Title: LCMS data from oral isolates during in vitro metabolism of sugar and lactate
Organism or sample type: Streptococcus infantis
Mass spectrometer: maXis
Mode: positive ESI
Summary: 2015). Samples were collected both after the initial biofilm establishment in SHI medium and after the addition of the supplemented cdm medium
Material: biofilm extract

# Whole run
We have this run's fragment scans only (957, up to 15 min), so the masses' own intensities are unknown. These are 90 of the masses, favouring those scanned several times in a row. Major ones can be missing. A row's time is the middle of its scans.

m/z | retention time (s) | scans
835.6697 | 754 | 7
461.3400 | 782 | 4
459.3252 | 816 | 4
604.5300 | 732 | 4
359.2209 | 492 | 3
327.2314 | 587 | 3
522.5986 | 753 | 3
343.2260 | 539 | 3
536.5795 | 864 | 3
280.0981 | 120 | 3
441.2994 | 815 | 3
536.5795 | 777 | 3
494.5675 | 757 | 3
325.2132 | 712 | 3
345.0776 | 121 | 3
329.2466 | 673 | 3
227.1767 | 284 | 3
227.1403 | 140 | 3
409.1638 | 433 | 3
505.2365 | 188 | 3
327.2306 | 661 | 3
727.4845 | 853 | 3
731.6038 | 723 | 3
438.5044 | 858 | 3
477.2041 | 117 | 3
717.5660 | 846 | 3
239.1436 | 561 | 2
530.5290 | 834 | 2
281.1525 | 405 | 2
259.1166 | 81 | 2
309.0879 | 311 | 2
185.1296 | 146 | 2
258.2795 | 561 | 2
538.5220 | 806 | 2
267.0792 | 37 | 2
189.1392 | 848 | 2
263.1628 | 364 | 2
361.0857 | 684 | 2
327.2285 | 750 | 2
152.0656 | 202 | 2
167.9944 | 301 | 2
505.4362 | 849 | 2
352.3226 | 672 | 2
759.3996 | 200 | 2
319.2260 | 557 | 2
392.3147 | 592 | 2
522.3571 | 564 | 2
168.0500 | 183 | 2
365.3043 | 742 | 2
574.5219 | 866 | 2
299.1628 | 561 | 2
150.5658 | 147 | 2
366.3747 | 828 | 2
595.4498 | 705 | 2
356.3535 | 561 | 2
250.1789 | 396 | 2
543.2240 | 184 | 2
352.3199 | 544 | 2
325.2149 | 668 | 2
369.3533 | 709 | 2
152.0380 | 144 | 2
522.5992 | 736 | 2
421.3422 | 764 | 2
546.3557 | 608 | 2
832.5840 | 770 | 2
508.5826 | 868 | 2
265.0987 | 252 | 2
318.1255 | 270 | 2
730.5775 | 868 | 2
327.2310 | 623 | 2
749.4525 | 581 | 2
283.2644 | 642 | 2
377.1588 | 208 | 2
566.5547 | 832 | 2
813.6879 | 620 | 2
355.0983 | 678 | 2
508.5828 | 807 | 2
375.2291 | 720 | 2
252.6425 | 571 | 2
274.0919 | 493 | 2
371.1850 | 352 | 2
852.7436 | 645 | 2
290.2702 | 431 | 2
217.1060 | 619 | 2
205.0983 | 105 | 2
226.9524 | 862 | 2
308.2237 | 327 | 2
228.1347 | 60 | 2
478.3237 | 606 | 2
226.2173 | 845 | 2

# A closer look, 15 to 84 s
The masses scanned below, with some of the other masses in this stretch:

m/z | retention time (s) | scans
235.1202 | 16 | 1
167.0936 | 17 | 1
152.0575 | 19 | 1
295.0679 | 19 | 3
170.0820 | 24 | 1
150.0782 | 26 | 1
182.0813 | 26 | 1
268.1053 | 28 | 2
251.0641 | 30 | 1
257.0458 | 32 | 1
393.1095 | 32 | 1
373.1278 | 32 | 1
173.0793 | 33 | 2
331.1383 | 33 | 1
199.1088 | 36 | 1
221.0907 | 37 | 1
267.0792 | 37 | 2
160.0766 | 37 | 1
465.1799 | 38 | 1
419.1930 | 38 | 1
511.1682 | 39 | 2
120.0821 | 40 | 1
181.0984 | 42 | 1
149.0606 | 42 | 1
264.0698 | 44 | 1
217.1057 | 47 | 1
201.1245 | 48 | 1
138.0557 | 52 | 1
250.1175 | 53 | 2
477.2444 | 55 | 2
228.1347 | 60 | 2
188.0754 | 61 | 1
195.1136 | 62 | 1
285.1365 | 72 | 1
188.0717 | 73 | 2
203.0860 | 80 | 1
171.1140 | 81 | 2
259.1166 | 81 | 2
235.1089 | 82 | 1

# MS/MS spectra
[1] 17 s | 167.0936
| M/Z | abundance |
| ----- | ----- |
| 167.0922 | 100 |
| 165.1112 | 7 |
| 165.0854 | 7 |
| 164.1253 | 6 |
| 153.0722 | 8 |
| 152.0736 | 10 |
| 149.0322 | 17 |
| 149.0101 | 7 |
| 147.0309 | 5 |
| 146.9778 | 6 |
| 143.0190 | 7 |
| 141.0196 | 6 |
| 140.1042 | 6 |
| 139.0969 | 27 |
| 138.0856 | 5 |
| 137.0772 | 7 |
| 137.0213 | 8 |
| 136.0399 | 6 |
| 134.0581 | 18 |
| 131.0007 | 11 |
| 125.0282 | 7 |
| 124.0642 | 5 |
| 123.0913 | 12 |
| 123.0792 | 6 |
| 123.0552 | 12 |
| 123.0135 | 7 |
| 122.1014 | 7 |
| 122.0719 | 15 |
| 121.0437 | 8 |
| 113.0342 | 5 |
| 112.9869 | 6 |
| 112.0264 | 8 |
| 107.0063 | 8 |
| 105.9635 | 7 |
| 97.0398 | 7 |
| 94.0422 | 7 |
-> Losses from the precursor: CO to 139.0969, CH3NO to 122.0719. Formula: undetermined. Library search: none.

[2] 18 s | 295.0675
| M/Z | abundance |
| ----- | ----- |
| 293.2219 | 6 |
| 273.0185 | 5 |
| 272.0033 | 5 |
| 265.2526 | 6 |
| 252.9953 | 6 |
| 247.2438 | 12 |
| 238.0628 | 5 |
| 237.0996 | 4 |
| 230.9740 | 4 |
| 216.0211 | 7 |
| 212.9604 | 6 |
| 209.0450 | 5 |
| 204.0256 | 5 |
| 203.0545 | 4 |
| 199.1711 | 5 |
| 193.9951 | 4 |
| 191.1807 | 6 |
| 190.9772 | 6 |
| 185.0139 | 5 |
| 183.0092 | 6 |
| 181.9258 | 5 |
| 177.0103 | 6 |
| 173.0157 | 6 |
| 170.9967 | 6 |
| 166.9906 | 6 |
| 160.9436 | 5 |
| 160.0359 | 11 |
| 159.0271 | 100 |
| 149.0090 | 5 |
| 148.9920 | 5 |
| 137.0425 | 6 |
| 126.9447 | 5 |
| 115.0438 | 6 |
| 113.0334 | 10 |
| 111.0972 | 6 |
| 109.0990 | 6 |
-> Tentatively Hypoxanthine, Oc1ncnc2nc[nH]c12 (C5H4N4O, [2M+Na]+). Another ion of the same compound would help confirm this. Estimated probability 0.62.
Peak assignments: 159.0271 C5H4N4NaO+

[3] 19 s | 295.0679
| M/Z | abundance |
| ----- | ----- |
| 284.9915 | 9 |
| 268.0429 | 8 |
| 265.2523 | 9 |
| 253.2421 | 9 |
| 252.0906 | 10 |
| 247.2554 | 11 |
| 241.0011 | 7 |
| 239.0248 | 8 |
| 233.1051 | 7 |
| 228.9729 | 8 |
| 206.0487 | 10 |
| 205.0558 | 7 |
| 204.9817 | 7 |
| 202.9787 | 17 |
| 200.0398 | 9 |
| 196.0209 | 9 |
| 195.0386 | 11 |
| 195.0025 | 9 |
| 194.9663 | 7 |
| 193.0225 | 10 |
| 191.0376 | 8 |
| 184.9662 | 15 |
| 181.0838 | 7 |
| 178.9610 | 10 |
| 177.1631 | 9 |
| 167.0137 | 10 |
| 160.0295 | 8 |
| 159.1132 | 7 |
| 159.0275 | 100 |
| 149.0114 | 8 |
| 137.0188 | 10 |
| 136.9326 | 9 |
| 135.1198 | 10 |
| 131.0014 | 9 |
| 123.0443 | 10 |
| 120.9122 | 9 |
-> Tentative composition C10H8N8NaO2+. Another ion of the same compound would help confirm this. Estimated probability 0.53.
Peak assignments: 159.0275 C5H4N4NaO+

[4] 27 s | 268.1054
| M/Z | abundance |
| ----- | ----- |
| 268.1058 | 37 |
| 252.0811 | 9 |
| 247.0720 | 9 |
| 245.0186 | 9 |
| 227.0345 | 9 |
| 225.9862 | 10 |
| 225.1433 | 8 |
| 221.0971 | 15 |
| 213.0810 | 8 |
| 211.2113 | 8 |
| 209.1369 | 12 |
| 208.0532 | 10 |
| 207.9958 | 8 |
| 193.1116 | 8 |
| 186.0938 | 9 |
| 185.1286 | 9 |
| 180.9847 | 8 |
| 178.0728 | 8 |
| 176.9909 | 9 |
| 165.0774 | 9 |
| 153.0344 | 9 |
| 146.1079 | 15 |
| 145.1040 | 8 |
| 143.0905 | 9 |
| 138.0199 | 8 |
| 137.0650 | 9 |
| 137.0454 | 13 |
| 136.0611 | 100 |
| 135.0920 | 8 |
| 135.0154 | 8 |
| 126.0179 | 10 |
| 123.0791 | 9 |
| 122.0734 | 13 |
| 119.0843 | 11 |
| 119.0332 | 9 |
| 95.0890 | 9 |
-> Tentative composition C10H14N5O4+. Estimated probability 0.68.
Candidates for C10H13N5O4 [M+H]+, with the chance of each: Adenosine, Nc1ncnc2c1ncn2C1OC(CO)C(O)C1O, p=21%; none of these, p=79%
Peak assignments: 268.1058 precursor; 178.0728 C7H8N5O+; 165.0774 C7H9N4O+; 143.0905 C5H11N4O+; 138.0199 C6H4NO3+; 137.0454 C5H5N4O+; 136.0611 C5H6N5+; 135.0920 C8H11N2+; 126.0179 C5H4NO3+

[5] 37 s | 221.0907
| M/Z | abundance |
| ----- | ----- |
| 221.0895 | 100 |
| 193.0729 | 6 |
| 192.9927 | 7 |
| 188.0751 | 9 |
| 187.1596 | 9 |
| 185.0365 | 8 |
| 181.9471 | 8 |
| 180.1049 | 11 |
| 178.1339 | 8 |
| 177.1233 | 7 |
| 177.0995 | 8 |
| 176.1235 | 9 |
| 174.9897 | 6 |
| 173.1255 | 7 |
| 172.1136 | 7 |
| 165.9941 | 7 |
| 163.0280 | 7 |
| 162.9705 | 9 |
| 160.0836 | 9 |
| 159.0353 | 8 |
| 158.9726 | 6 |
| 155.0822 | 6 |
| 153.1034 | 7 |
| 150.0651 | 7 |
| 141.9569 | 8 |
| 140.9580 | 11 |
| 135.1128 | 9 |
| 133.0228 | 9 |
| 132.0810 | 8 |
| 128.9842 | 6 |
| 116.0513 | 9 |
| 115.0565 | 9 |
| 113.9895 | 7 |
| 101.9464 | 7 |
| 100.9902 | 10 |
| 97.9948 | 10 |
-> Tentative composition C9H14N2NaO3+. Another ion of the same compound would help confirm this.

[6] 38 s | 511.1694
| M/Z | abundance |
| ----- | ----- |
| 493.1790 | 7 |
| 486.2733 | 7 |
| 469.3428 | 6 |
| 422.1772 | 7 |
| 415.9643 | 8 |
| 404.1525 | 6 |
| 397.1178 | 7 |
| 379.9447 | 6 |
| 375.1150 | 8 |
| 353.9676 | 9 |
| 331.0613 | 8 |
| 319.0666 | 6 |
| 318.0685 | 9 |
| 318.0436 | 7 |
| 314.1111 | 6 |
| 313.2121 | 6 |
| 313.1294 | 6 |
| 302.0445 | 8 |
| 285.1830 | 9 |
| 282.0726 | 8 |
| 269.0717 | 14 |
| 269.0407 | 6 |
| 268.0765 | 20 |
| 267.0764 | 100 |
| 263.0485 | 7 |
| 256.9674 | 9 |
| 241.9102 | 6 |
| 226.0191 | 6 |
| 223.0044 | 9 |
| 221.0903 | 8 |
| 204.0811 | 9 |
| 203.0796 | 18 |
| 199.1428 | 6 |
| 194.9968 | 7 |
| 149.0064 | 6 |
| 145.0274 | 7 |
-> Tentative composition C20H32N4NaO6S2+. A better scan would help confirm this. Estimated probability 0.85.

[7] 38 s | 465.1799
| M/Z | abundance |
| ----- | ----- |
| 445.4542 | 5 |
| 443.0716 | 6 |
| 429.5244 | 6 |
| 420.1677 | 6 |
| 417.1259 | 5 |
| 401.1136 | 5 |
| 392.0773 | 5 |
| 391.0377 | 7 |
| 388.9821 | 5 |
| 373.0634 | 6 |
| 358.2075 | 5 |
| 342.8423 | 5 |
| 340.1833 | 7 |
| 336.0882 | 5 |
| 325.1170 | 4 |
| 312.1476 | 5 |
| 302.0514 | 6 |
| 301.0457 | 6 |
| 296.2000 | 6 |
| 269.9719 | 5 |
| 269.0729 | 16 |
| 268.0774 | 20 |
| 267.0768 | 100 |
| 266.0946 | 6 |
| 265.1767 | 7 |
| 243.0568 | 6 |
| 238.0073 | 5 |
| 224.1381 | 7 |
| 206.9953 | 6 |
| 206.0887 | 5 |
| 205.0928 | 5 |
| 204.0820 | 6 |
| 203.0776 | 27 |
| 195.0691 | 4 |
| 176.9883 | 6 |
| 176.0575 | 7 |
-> Ranked ion formulas (unconfirmed): C24H25N4O6+ 0.13. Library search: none.

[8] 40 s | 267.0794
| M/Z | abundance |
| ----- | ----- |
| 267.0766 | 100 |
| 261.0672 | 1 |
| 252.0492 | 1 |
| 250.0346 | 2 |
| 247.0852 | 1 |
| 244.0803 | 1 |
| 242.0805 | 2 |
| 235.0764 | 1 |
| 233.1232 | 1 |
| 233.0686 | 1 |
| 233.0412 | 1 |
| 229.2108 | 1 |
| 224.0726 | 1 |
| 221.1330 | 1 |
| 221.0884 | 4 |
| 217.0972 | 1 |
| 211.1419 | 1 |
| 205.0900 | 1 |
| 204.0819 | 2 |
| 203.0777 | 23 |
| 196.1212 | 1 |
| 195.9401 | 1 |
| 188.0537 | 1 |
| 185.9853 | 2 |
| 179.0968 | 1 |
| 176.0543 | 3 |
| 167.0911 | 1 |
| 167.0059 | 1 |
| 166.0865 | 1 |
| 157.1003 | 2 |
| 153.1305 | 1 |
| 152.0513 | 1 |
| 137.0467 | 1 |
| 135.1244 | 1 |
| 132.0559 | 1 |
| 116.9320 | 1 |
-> Tentative composition C10H16N2NaO3S+. A better scan would help confirm this. Estimated probability 0.66.
Candidates for C10H16N2O3S [M+Na]+, with the chance of each: Cyclo(L-Pro-OMet), C[S+]([O-])CCC1NC(=O)C2CCCN2C1=O, p=26%; none of these, p=74%
Peak assignments: 267.0766 precursor; 224.0726 C9H15NNaO2S+; 221.0884 C9H14N2NaO3+; 203.0777 C9H12N2NaO2+; 176.0543 C10H10NS+; 166.0865 C9H12NO2+

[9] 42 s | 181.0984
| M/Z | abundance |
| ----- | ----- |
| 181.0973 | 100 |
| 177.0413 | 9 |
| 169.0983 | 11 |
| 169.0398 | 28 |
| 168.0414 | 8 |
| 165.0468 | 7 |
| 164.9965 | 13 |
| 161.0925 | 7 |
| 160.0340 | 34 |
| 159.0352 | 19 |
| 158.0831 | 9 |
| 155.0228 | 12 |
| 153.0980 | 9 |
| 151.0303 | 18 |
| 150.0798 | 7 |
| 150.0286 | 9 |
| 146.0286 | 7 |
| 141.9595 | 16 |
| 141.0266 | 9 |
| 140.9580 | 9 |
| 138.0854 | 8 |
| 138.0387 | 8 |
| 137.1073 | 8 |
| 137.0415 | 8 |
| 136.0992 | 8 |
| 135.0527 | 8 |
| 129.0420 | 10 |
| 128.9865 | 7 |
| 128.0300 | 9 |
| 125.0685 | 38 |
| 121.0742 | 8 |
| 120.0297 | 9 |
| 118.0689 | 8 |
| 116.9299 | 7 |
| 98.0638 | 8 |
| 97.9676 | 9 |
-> Tentative composition C9H13N2O2+. A better scan would help confirm this. Some main peaks are unassigned, so the spectrum may be mixed.

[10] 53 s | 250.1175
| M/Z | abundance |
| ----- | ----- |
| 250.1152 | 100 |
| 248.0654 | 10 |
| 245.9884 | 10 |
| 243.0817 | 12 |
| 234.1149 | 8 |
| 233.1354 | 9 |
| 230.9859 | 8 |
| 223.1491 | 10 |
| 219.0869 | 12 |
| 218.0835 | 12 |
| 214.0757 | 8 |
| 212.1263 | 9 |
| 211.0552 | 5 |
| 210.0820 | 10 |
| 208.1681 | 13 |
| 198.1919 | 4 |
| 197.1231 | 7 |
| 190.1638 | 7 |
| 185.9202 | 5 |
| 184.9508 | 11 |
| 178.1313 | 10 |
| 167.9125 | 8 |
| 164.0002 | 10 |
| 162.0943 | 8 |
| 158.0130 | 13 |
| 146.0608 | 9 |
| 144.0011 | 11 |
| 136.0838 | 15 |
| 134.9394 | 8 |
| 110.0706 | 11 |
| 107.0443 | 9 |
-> Composition C10H17N3NaO3+; not identified further. Another ion of the same compound would help confirm this.

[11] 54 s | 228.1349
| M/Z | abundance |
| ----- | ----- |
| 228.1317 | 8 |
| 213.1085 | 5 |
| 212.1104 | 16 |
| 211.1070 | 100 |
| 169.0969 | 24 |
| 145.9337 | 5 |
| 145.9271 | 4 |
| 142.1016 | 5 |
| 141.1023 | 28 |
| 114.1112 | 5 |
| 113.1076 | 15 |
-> Ion C10H18N3O3+, likely [M+H]+ of C10H17N3O3; structure open. Estimated probability 0.78.
Candidates for C10H17N3O3 [M+H]+, with the chance of each: Cordycedipeptide A, CCC(C)C1NC(=O)C(CC(N)=O)NC1=O, p=13%; CC(C)CC1NC(=O)C(CC(N)=O)NC1=O, p=4%; none of these, p=83%
Peak assignments: 228.1317 precursor; 211.1070 C10H15N2O3+; 169.0969 C8H13N2O2+; 141.1023 C7H13N2O+; 113.1076 C6H13N2+

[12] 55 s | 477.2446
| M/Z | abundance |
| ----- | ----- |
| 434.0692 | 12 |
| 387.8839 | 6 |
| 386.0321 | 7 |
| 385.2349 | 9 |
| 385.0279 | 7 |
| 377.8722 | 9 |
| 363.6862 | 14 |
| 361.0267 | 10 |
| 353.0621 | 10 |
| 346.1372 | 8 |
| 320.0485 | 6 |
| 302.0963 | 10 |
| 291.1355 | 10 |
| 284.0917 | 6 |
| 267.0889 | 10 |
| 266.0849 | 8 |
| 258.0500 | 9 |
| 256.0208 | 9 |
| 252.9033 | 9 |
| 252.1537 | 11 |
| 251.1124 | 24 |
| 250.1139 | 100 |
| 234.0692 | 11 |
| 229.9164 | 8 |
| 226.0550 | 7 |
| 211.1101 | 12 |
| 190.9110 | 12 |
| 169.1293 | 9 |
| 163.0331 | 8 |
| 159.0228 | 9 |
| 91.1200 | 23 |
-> Appears at about the same time as scan 11, and the two masses fit one molecule, C10H17N3O3, as [M+H]+ there and [2M+Na]+ here. So this ion is probably C20H34N6NaO6+.

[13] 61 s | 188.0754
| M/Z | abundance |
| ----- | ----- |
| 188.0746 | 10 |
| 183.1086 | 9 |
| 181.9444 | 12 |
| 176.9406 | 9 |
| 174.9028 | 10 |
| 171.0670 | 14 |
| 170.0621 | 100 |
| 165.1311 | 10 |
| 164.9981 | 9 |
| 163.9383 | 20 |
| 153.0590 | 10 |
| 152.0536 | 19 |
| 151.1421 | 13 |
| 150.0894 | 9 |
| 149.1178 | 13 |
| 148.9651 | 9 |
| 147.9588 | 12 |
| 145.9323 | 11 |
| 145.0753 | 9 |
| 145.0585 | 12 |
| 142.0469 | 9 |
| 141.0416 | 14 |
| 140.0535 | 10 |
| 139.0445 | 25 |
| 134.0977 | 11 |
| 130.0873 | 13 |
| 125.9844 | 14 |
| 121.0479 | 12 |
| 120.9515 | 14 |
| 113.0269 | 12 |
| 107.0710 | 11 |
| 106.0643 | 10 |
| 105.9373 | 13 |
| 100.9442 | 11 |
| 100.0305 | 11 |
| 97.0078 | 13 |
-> Tentative composition C8H14NO2S+.

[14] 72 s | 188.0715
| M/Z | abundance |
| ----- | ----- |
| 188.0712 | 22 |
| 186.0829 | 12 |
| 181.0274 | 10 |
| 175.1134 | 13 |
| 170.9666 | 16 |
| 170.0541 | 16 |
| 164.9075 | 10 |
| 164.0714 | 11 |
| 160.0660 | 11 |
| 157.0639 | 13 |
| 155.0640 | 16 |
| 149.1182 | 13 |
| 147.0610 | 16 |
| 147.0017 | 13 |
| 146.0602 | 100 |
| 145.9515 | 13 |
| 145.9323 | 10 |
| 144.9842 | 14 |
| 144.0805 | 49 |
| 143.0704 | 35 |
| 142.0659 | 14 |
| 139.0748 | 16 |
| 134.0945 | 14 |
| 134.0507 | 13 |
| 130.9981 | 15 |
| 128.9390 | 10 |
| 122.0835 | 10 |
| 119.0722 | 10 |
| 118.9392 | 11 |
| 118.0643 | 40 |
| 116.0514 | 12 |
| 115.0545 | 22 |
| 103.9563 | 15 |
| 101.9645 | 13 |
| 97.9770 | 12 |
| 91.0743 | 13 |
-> Composition C11H10NO2+; not identified further. Some main peaks are unassigned, so the spectrum may be mixed.

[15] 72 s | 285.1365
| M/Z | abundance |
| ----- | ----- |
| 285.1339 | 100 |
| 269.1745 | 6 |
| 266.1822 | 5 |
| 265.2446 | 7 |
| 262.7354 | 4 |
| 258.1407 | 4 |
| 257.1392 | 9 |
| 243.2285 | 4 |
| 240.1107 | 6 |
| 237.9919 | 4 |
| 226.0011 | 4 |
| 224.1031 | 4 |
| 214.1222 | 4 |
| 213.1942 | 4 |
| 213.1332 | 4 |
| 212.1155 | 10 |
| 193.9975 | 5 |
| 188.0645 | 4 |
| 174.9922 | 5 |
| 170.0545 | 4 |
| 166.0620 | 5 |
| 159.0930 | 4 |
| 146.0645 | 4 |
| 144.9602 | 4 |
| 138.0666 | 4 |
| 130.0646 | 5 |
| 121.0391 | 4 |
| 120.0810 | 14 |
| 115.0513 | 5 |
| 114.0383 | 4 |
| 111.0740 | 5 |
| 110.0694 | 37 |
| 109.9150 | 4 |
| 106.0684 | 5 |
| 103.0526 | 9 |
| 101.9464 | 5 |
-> Tentative composition C15H17N4O2+. A better scan would help confirm this. Estimated probability 0.82.
Candidates, with the chance of each: CYCLO(-HIS-PHE), O=C1NC(Cc2cnc[nH]2)C(=O)NC1Cc1ccccc1 as [M+H]+, p=36%; Phe-his, NC(Cc1ccccc1)C(=O)NC(Cc1cnc[nH]1)C(=O)O as [M+H-H2O]+, p=10%; none of these, p=54%
Peak assignments: 285.1339 precursor; 257.1392 C14H17N4O+; 240.1107 C14H14N3O+; 214.1222 C14H16NO+; 212.1155 C13H14N3+; 166.0620 C7H8N3O2+; 159.0930 C10H11N2+; 138.0666 C6H8N3O+; 130.0646 C9H8N+; 121.0391 C6H5N2O+; 120.0810 C8H10N+; 115.0513 C4H7N2O2+; 110.0694 C5H8N3+; 103.0526 C8H7+

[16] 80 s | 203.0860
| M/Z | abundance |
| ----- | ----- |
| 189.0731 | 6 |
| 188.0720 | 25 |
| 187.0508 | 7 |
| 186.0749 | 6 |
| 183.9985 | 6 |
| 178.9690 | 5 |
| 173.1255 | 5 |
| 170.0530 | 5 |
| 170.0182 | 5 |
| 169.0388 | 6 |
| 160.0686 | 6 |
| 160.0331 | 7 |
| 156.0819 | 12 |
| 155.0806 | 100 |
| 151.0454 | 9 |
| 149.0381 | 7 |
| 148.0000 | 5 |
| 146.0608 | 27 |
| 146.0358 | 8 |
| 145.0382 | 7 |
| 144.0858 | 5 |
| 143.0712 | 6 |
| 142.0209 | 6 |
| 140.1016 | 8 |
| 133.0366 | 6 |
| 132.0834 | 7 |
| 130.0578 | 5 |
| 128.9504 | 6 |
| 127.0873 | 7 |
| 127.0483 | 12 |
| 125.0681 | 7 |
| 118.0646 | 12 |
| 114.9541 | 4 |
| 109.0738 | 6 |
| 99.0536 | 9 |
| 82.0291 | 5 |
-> Ion C8H15N2O2S+, likely [M+H]+ of C8H14N2O2S; structure open. A better scan would help confirm this. Estimated probability 0.92.
Peak assignments: 155.0806 C7H11N2O2+; 149.0381 C4H9N2O2S+; 132.0834 C6H14NS+; 127.0873 C6H11N2O+; 127.0483 C5H7N2O2+; 118.0646 C8H8N+; 99.0536 C4H7N2O+; 82.0291 C4H4NO+

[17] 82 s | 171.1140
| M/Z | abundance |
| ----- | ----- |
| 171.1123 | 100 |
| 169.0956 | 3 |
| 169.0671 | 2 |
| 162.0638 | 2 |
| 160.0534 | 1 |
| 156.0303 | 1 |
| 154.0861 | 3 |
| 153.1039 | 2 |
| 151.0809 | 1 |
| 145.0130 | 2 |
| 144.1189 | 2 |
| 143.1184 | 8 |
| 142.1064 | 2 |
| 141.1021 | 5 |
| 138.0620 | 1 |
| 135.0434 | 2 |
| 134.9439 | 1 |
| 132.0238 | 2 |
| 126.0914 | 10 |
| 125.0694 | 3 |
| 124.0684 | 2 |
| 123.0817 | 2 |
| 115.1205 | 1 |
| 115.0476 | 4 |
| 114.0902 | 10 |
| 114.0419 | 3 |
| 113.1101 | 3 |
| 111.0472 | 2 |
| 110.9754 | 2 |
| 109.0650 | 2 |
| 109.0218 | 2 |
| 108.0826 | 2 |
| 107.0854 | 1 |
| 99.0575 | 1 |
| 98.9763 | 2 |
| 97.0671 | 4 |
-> Ion C8H15N2O2+, likely [M+H]+ of C8H14N2O2; structure open.

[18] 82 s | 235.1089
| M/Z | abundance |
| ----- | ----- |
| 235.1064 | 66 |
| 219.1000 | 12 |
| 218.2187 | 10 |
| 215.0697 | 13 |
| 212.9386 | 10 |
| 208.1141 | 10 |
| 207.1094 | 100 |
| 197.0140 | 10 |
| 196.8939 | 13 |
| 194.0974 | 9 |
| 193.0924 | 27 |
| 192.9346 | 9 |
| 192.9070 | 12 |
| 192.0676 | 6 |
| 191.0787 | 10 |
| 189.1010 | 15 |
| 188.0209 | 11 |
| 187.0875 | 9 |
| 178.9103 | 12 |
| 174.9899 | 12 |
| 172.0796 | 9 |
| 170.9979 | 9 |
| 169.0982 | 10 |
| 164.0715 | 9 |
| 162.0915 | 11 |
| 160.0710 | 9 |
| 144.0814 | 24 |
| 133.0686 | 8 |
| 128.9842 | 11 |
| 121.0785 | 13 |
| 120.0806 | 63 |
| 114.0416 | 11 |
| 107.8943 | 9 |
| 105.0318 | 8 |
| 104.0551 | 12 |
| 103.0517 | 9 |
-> Tentative composition C12H15N2O3+. Some main peaks are unassigned, so the spectrum may be mixed.

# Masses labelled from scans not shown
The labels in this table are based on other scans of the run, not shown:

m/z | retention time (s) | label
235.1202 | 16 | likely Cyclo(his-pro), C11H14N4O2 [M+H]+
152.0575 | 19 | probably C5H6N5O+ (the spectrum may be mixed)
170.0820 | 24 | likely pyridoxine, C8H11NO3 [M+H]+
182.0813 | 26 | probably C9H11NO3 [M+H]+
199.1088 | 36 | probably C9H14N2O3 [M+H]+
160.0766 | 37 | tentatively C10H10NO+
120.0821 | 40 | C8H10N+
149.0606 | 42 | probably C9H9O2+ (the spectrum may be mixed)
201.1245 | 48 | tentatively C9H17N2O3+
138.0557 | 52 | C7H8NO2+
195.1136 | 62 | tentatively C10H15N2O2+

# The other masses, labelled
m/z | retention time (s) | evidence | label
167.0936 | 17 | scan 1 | unassigned
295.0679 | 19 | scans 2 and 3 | tentatively Hypoxanthine, C5H4N4O [2M+Na]+
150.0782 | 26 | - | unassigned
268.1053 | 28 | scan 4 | tentatively C10H14N5O4+
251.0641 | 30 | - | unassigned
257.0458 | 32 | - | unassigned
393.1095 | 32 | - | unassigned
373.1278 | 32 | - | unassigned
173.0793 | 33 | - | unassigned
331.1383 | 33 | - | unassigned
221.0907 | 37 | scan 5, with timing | probably [M+Na]+ of the molecule that gives 199.1088 (C9H14N2O3)
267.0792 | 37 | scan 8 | tentatively C10H16N2NaO3S+
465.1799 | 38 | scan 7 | unassigned
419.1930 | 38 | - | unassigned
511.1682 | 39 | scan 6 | tentatively C20H32N4NaO6S2+
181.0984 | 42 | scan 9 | tentatively C9H13N2O2+ (the spectrum may be mixed)
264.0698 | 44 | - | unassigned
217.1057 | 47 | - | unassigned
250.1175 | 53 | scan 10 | probably C10H17N3NaO3+
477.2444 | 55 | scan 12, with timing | probably [2M+Na]+ of the molecule that gives 228.1347 (C10H17N3O3)
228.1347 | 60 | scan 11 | probably C10H17N3O3 [M+H]+
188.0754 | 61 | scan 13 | tentatively C8H14NO2S+
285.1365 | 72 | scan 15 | tentatively C15H17N4O2+
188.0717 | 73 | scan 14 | probably C11H10NO2+ (the spectrum may be mixed)
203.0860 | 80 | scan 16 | probably C8H14N2O2S [M+H]+
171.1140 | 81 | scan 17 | probably C8H14N2O2 [M+H]+
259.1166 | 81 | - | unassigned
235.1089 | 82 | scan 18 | tentatively C12H15N2O3+ (the spectrum may be mixed)

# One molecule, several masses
- At 36 s, 2 masses probably come from one molecule, C9H14N2O3: 199.1088 [M+H]+ and 221.0907 [M+Na]+.
- At 60 s, 2 masses probably come from one molecule, C10H17N3O3: 228.1347 [M+H]+ and 477.2444 [2M+Na]+.